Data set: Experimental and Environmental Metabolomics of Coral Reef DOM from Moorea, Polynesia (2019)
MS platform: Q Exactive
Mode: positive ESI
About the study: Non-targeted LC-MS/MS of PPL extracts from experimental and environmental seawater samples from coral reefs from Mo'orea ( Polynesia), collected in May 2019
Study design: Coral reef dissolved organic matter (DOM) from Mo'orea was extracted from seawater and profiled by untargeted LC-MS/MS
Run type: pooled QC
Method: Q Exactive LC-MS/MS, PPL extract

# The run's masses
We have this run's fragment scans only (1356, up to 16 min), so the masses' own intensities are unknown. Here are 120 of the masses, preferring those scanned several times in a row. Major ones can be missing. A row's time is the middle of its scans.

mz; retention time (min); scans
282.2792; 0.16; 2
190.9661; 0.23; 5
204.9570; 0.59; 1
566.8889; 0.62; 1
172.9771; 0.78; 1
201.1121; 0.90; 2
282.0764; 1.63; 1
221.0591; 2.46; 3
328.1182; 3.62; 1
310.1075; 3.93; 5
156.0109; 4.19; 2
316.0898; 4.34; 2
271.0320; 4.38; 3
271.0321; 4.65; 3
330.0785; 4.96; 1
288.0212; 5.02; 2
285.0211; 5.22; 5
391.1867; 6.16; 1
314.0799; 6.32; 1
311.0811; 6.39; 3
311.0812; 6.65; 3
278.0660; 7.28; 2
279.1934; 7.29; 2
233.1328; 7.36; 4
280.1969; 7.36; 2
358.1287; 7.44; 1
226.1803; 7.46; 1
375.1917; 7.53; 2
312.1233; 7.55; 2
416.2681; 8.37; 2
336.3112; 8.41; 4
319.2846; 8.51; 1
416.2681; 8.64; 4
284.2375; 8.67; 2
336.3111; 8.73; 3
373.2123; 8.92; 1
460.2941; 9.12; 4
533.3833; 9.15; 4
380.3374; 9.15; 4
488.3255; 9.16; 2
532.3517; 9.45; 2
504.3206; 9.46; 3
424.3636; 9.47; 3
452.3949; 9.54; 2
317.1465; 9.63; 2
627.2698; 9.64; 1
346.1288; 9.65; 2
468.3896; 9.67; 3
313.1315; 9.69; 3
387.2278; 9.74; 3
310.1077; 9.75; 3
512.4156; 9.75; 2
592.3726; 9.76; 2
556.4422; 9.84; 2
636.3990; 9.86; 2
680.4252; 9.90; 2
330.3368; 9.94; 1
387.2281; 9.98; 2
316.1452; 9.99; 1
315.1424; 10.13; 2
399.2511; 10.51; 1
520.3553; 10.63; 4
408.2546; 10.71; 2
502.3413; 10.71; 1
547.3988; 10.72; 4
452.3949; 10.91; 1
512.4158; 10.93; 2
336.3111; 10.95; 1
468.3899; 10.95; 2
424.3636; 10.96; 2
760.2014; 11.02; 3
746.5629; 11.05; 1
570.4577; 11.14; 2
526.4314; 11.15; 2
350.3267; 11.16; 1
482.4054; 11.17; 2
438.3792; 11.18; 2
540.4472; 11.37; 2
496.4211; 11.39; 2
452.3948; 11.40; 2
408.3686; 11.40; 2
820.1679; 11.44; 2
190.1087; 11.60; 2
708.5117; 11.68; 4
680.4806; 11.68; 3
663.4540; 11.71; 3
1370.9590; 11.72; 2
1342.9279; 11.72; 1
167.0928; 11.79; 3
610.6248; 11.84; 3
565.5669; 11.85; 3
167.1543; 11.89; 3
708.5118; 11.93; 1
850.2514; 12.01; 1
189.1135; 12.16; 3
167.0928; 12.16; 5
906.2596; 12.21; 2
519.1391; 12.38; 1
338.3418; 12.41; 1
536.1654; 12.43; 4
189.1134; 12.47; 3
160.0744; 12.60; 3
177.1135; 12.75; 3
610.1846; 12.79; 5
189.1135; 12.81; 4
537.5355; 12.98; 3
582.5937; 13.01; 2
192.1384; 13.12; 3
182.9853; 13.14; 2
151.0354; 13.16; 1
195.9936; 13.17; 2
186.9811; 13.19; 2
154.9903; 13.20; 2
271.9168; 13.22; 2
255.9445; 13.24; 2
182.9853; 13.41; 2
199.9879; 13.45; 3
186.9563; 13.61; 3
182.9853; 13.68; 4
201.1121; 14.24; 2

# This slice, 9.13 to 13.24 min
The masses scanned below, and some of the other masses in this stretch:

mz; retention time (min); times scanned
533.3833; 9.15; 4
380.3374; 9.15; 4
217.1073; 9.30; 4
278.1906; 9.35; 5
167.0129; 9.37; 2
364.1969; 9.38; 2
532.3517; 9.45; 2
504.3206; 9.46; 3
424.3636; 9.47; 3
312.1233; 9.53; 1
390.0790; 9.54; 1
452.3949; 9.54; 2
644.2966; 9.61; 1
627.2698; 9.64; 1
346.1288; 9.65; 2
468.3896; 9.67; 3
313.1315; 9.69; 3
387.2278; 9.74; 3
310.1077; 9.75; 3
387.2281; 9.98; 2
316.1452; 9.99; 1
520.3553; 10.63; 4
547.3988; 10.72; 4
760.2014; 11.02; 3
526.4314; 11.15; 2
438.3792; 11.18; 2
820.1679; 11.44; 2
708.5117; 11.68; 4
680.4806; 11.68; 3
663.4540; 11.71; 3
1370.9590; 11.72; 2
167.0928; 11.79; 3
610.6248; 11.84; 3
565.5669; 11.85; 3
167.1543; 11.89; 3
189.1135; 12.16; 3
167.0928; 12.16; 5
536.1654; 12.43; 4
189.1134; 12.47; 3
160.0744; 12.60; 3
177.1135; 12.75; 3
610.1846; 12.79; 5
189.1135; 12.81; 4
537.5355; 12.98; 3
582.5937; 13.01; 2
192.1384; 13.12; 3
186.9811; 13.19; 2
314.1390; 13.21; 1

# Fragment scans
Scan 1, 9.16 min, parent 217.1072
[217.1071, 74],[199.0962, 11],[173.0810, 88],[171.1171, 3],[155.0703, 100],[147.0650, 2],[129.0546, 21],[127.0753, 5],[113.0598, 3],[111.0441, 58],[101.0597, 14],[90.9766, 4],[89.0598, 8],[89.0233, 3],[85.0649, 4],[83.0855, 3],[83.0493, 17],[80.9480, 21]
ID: Tentatively Lactone G (AA-DEG), O=C1CCCCC(=O)OCCOCCO1 or a related isomer (C10H16O5, [M+H]+). Estimated probability 0.62.
Chance of each structure for C10H16O5 [M+H]+:
Lactone G (AA-DEG), O=C1CCCCC(=O)OCCOCCO1 44%
none of these 56%
Peaks:
83.0493 C5H7O+ (C5H10O4 lost)
89.0598 C4H9O2+ (C6H8O3 lost)
101.0597 C5H9O2+ (C5H8O3 lost)
111.0441 C6H7O2+ (C4H10O3 lost)
127.0753 C7H11O2+ (C3H6O3 lost)
129.0546 C6H9O3+ (C4H8O2 lost)
155.0703 C8H11O3+ (C2H6O2 lost)
173.0810 C8H13O4+ (C2H4O lost)
199.0962 C10H15O4+ (H2O lost)
217.1071 C10H17O5+ (precursor)

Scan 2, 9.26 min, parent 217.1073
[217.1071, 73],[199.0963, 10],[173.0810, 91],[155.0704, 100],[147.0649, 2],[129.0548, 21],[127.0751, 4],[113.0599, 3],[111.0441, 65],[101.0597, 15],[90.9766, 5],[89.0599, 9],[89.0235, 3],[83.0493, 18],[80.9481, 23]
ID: Tentatively Lactone G (AA-DEG), O=C1CCCCC(=O)OCCOCCO1 or a related isomer (C10H16O5, [M+H]+). Estimated probability 0.62.
Chance of each structure for C10H16O5 [M+H]+:
Lactone G (AA-DEG), O=C1CCCCC(=O)OCCOCCO1 44%
none of these 56%
Peaks:
83.0493 C5H7O+ (C5H10O4 lost)
89.0599 C4H9O2+ (C6H8O3 lost)
101.0597 C5H9O2+ (C5H8O3 lost)
111.0441 C6H7O2+ (C4H10O3 lost)
127.0751 C7H11O2+ (C3H6O3 lost)
129.0548 C6H9O3+ (C4H8O2 lost)
155.0704 C8H11O3+ (C2H6O2 lost)
173.0810 C8H13O4+ (C2H4O lost)
199.0963 C10H15O4+ (H2O lost)
217.1071 C10H17O5+ (precursor)

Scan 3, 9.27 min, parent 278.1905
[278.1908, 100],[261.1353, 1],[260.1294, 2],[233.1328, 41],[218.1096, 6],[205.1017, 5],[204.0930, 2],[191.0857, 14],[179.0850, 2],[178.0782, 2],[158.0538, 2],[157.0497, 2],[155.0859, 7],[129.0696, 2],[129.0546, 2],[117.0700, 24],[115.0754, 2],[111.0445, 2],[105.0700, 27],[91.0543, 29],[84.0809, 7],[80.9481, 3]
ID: The ion is C20H24N+. Estimated probability 1.00. Likely class: Dibenzocycloheptenes.
Peaks:
84.0809 C5H10N+ (C15H14 lost)
91.0543 C7H7+ (C13H17N lost)
105.0700 C8H9+ (C12H15N lost)
117.0700 C9H9+ (C11H15N lost)
129.0696 C10H9+ (C10H15N lost)
155.0859 C12H11+ (C8H13N lost)
179.0850 C14H11+ (C6H13N lost)
191.0857 C15H11+ (C5H13N lost)
205.1017 C16H13+ (C4H11N lost)
218.1096 C17H14+•
233.1328 C18H17+ (C2H7N lost)
278.1908 C20H24N+ (precursor)

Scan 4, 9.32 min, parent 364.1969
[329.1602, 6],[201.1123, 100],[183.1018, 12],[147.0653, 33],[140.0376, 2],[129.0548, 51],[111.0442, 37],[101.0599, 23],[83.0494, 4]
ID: Tentatively 6-[4-(5-carboxypentanoyloxy)butoxy]-6-oxohexanoic acid, O=C(O)CCCCC(=O)OCCCCOC(=O)CCCCC(=O)O or a related isomer (C16H26O8, [M+NH4]+). Estimated probability 0.51.
Chance of each structure for C16H26O8 [M+NH4]+:
6-[4-(5-carboxypentanoyloxy)butoxy]-6-oxohexanoic acid, O=C(O)CCCCC(=O)OCCCCOC(=O)CCCCC(=O)O 41%
6-[3-(5-carboxypentanoyloxy)butoxy]-6-oxohexanoic acid, CC(CCOC(=O)CCCCC(=O)O)OC(=O)CCCCC(=O)O 15%
none of these 44%
Peaks:
101.0599 C5H9O2+
111.0442 C6H7O2+
129.0548 C6H9O3+
147.0653 C6H11O4+
183.1018 C10H15O3+ (C6H15NO5 lost)
201.1123 C10H17O4+ (C6H13NO4 lost)
329.1602 C16H25O7+ (H2O + NH3 lost)

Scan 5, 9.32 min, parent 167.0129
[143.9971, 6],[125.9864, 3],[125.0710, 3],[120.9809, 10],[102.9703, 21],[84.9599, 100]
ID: Likely inorganic or metal-containing ion. Estimated probability 0.80.

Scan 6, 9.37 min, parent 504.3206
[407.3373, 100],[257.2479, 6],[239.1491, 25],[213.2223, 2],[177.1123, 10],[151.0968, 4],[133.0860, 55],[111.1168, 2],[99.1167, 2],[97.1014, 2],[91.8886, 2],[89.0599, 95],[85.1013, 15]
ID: Likely C12-alkyl-5-ethoxy-sulfate, CCCCCCCCCCCCOCCOCCOCCOCCOCCOS(=O)(=O)O or a close isomer (C22H46O9S, [M+NH4]+). Estimated probability 0.74.
Peaks:
85.1013 C6H13+
89.0599 C4H9O2+
133.0860 C6H13O3+
177.1123 C8H17O4+
239.1491 C10H23O6+
257.2479 C16H33O2+
407.3373 C22H47O6+ (H3NO3S lost)

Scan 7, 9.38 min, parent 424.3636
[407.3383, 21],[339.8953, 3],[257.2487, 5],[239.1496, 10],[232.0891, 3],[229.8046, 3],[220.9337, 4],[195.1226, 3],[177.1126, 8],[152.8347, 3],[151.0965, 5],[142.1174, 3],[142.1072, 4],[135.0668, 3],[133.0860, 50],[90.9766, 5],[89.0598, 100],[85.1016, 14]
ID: Likely Laureth-5, CCCCCCCCCCCCOCCOCCOCCOCCOCCO or a close isomer (C22H46O6, [M+NH4]+). Estimated probability 0.80. Likely class: Organooxygen compounds.
Peaks:
85.1016 C6H13+
151.0965 C6H15O4+
239.1496 C10H23O6+ (C12H27N lost)
407.3383 C22H47O6+ (NH3 lost)

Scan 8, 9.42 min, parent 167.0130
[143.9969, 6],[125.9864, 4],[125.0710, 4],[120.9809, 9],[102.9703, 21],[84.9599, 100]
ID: Likely inorganic or metal-containing ion. Estimated probability 0.80.

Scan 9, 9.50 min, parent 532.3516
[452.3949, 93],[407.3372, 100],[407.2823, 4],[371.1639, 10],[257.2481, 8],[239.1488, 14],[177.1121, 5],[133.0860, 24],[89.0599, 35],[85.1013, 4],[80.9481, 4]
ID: Ion C24H54NO9S+, likely [M+NH4]+ of C24H50O9S; structure open. A better scan would help confirm this. Estimated probability 0.80.
Chance of each structure for C24H50O9S [M+NH4]+:
CCCCCCCCCCCCCCOCCOCCOCCOCCOCCOS(=O)(=O)O 41%
none of these 59%
Peaks:
89.0599 C4H9O2+
133.0860 C6H13O3+
177.1121 C8H17O4+
239.1488 C10H23O6+
257.2481 C16H33O2+
407.3372 C22H47O6+ (C2H7NO3S lost)

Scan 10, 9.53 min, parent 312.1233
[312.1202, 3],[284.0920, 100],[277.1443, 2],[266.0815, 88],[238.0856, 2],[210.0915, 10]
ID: Ion C18H18NO4+, likely [M+H]+ of C18H17NO4; structure open. Estimated probability 0.90.
Peaks:
210.0915 C14H12NO+ (C4H6O3 lost)
266.0815 C16H12NO3+ (C2H6O lost)
284.0920 C16H14NO4+ (C2H4 lost)
312.1202 C18H18NO4+ (precursor)

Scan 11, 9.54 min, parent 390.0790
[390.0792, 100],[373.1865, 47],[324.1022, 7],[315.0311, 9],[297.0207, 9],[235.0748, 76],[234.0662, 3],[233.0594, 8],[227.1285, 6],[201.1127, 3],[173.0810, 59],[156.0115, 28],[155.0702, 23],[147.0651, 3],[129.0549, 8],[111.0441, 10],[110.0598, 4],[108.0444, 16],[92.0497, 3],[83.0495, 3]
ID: By mass alone: 173.0810 C8H13O4+, 155.0702 C8H11O3+, 129.0549 C6H9O3+, 111.0441 C6H7O2+, 108.0444 C6H6NO+. No confident formula. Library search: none.

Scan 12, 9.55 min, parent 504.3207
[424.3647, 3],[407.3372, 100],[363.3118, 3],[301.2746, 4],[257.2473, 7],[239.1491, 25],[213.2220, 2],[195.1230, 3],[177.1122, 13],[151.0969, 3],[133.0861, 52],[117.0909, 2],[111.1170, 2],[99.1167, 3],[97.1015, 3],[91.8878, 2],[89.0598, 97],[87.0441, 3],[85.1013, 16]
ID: Likely C12-alkyl-5-ethoxy-sulfate, CCCCCCCCCCCCOCCOCCOCCOCCOCCOS(=O)(=O)O or a close isomer (C22H46O9S, [M+NH4]+). Estimated probability 0.74.
Peaks:
85.1013 C6H13+
89.0598 C4H9O2+
133.0861 C6H13O3+
177.1122 C8H17O4+
239.1491 C10H23O6+
257.2473 C16H33O2+
301.2746 C18H37O3+
407.3372 C22H47O6+ (H3NO3S lost)

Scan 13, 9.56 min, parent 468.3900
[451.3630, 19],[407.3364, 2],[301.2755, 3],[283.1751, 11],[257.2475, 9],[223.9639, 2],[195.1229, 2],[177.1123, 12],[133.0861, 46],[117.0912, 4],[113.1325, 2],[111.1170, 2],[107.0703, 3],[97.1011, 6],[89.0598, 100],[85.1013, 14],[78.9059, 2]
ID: Ion C24H54NO7+, likely [M+NH4]+ of C24H50O7; structure open. Estimated probability 0.81.
Chance of each structure for C24H50O7 [M+NH4]+:
Hexaethylene glycol monododecyl ether, CCCCCCCCCCCCOCCOCCOCCOCCOCCOCCO 38%
CCCCCCCCCCC(C)OCCOCCOCCOCCOCCOCCO (in silico) 5%
none of these 57%
Peaks:
85.1013 C6H13+
97.1011 C7H13+
117.0912 C6H13O2+
257.2475 C16H33O2+
283.1751 C12H27O7+ (C12H27N lost)
451.3630 C24H51O7+ (NH3 lost)

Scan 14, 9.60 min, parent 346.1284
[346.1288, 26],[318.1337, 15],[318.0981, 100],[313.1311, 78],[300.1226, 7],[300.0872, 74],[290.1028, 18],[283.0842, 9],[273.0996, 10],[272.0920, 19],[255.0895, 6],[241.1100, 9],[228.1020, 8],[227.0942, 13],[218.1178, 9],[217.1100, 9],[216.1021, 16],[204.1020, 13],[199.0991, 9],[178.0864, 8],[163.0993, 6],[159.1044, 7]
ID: Best ion formula, uncertain: C18H20NO6+. Estimated probability 0.69.
Peaks:
178.0864 C10H12NO2+ (C8H8O4 lost)
204.1020 C12H14NO2+ (C6H6O4 lost)
216.1021 C13H14NO2+ (C5H6O4 lost)
218.1178 C13H16NO2+ (C5H4O4 lost)
227.0942 C14H13NO2+•
228.1020 C14H14NO2+ (C4H6O4 lost)
272.0920 C15H14NO4+ (C3H6O2 lost)
273.0996 C15H15NO4+•
290.1028 C15H16NO5+ (C3H4O lost)
300.0872 C16H14NO5+ (C2H6O lost)
300.1226 C17H18NO4+ (CH2O2 lost)
318.0981 C16H16NO6+ (C2H4 lost)
318.1337 C17H20NO5+ (CO lost)
346.1288 C18H20NO6+ (precursor)

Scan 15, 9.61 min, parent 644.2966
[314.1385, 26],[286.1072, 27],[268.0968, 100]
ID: The ion is C36H42N3O8+. Another ion of the same compound would help confirm this. Estimated probability 0.92.
Peaks:
268.0968 C16H14NO3+
286.1072 C16H16NO4+
314.1385 C18H20NO4+

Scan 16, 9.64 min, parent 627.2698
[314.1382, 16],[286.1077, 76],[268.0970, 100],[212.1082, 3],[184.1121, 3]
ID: The ion is C36H39N2O8+. Estimated probability 0.99.
Peaks:
268.0970 C16H14NO3+
286.1077 C16H16NO4+
314.1382 C18H20NO4+

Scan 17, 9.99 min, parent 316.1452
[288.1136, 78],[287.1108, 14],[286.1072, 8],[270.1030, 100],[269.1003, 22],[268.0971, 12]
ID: Neutral losses: C2H4 to 288.1136, C2H6O to 270.1030. Ranked ion formulas (unconfirmed): C20H18N3O+, score 0.19. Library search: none.

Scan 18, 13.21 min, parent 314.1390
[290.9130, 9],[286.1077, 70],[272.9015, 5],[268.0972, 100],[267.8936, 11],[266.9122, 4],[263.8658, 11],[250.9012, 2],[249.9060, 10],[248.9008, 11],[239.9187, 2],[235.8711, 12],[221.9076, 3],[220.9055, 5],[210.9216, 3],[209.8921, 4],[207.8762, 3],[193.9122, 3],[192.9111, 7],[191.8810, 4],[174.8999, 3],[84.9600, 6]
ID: [M+H]+ of C18H19NO4; best candidate, uncertain: Coumarin 314, CCOC(=O)c1cc2cc3c4c(c2oc1=O)CCCN4CCC3. Estimated probability 0.65. Likely class: Coumarins and derivatives.
Chance of each structure for C18H19NO4 [M+H]+:
Coumarin 314, CCOC(=O)c1cc2cc3c4c(c2oc1=O)CCCN4CCC3 65%
none of these 35%
Peaks:
268.0972 C16H14NO3+ (C2H6O lost)
286.1077 C16H16NO4+ (C2H4 lost)

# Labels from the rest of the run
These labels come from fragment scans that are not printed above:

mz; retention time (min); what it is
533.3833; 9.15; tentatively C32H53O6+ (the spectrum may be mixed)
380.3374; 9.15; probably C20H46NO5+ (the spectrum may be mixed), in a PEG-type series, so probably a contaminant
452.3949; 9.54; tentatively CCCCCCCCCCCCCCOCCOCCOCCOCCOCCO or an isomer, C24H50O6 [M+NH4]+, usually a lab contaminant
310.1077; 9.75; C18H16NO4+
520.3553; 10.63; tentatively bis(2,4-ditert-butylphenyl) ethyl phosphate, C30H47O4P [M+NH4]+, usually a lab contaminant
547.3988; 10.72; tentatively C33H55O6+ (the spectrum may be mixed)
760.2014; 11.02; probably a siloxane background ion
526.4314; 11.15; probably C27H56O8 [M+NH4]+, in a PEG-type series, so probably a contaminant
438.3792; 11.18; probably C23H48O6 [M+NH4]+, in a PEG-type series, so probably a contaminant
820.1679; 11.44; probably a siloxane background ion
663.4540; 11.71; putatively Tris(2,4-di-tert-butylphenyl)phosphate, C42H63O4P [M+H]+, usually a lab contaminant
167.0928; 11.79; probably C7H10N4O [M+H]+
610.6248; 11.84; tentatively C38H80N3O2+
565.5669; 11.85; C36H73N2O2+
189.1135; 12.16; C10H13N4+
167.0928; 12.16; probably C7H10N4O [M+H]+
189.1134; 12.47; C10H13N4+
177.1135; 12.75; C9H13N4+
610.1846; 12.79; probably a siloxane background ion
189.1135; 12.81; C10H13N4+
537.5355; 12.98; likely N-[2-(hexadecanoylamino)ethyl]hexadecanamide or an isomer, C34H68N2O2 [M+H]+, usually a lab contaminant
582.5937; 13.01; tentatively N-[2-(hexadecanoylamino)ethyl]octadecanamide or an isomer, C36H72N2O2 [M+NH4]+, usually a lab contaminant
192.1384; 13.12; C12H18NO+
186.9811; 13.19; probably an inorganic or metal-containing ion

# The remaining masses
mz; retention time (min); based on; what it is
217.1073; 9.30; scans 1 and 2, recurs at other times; tentatively Lactone G (AA-DEG) or an isomer, C10H16O5 [M+H]+, usually a lab contaminant (perhaps background, or a peak's tail)
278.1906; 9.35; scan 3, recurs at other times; C20H24N+ (perhaps background, or a peak's tail)
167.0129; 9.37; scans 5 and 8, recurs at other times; probably an inorganic or metal-containing ion (perhaps background, or a peak's tail)
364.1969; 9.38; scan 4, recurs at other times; tentatively 6-[4-(5-carboxypentanoyloxy)butoxy]-6-oxohexanoic acid or an isomer, C16H26O8 [M+NH4]+, usually a lab contaminant (perhaps background, or a peak's tail)
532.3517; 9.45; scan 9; probably C24H50O9S [M+NH4]+
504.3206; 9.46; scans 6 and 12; likely C12-alkyl-5-ethoxy-sulfate or an isomer, C22H46O9S [M+NH4]+, usually a lab contaminant
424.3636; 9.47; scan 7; likely Laureth-5 or an isomer, C22H46O6 [M+NH4]+, usually a lab contaminant
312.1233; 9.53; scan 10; probably C18H17NO4 [M+H]+
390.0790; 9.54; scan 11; no label
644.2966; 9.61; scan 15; probably C36H42N3O8+
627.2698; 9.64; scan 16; C36H39N2O8+
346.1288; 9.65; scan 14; tentatively C18H20NO6+
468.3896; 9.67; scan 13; probably C24H50O7 [M+NH4]+, in a PEG-type series, so probably a contaminant
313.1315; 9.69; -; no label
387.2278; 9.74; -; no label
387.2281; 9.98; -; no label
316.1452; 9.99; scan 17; no label
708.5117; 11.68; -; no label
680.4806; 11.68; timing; probably [M+NH4]+ of the molecule that gives 663.4540 (putatively Tris(2,4-di-tert-butylphenyl)phosphate), usually a lab contaminant
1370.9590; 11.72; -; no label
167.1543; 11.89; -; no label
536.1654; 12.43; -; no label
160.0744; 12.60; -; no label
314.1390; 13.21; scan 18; tentatively Coumarin 314, C18H19NO4 [M+H]+, usually a lab contaminant

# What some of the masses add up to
- At 11.71 min, 2 masses probably come from one molecule, putatively Tris(2,4-di-tert-butylphenyl)phosphate (C42H63O4P), usually a lab contaminant: 663.4540 [M+H]+ and 680.4806 [M+NH4]+.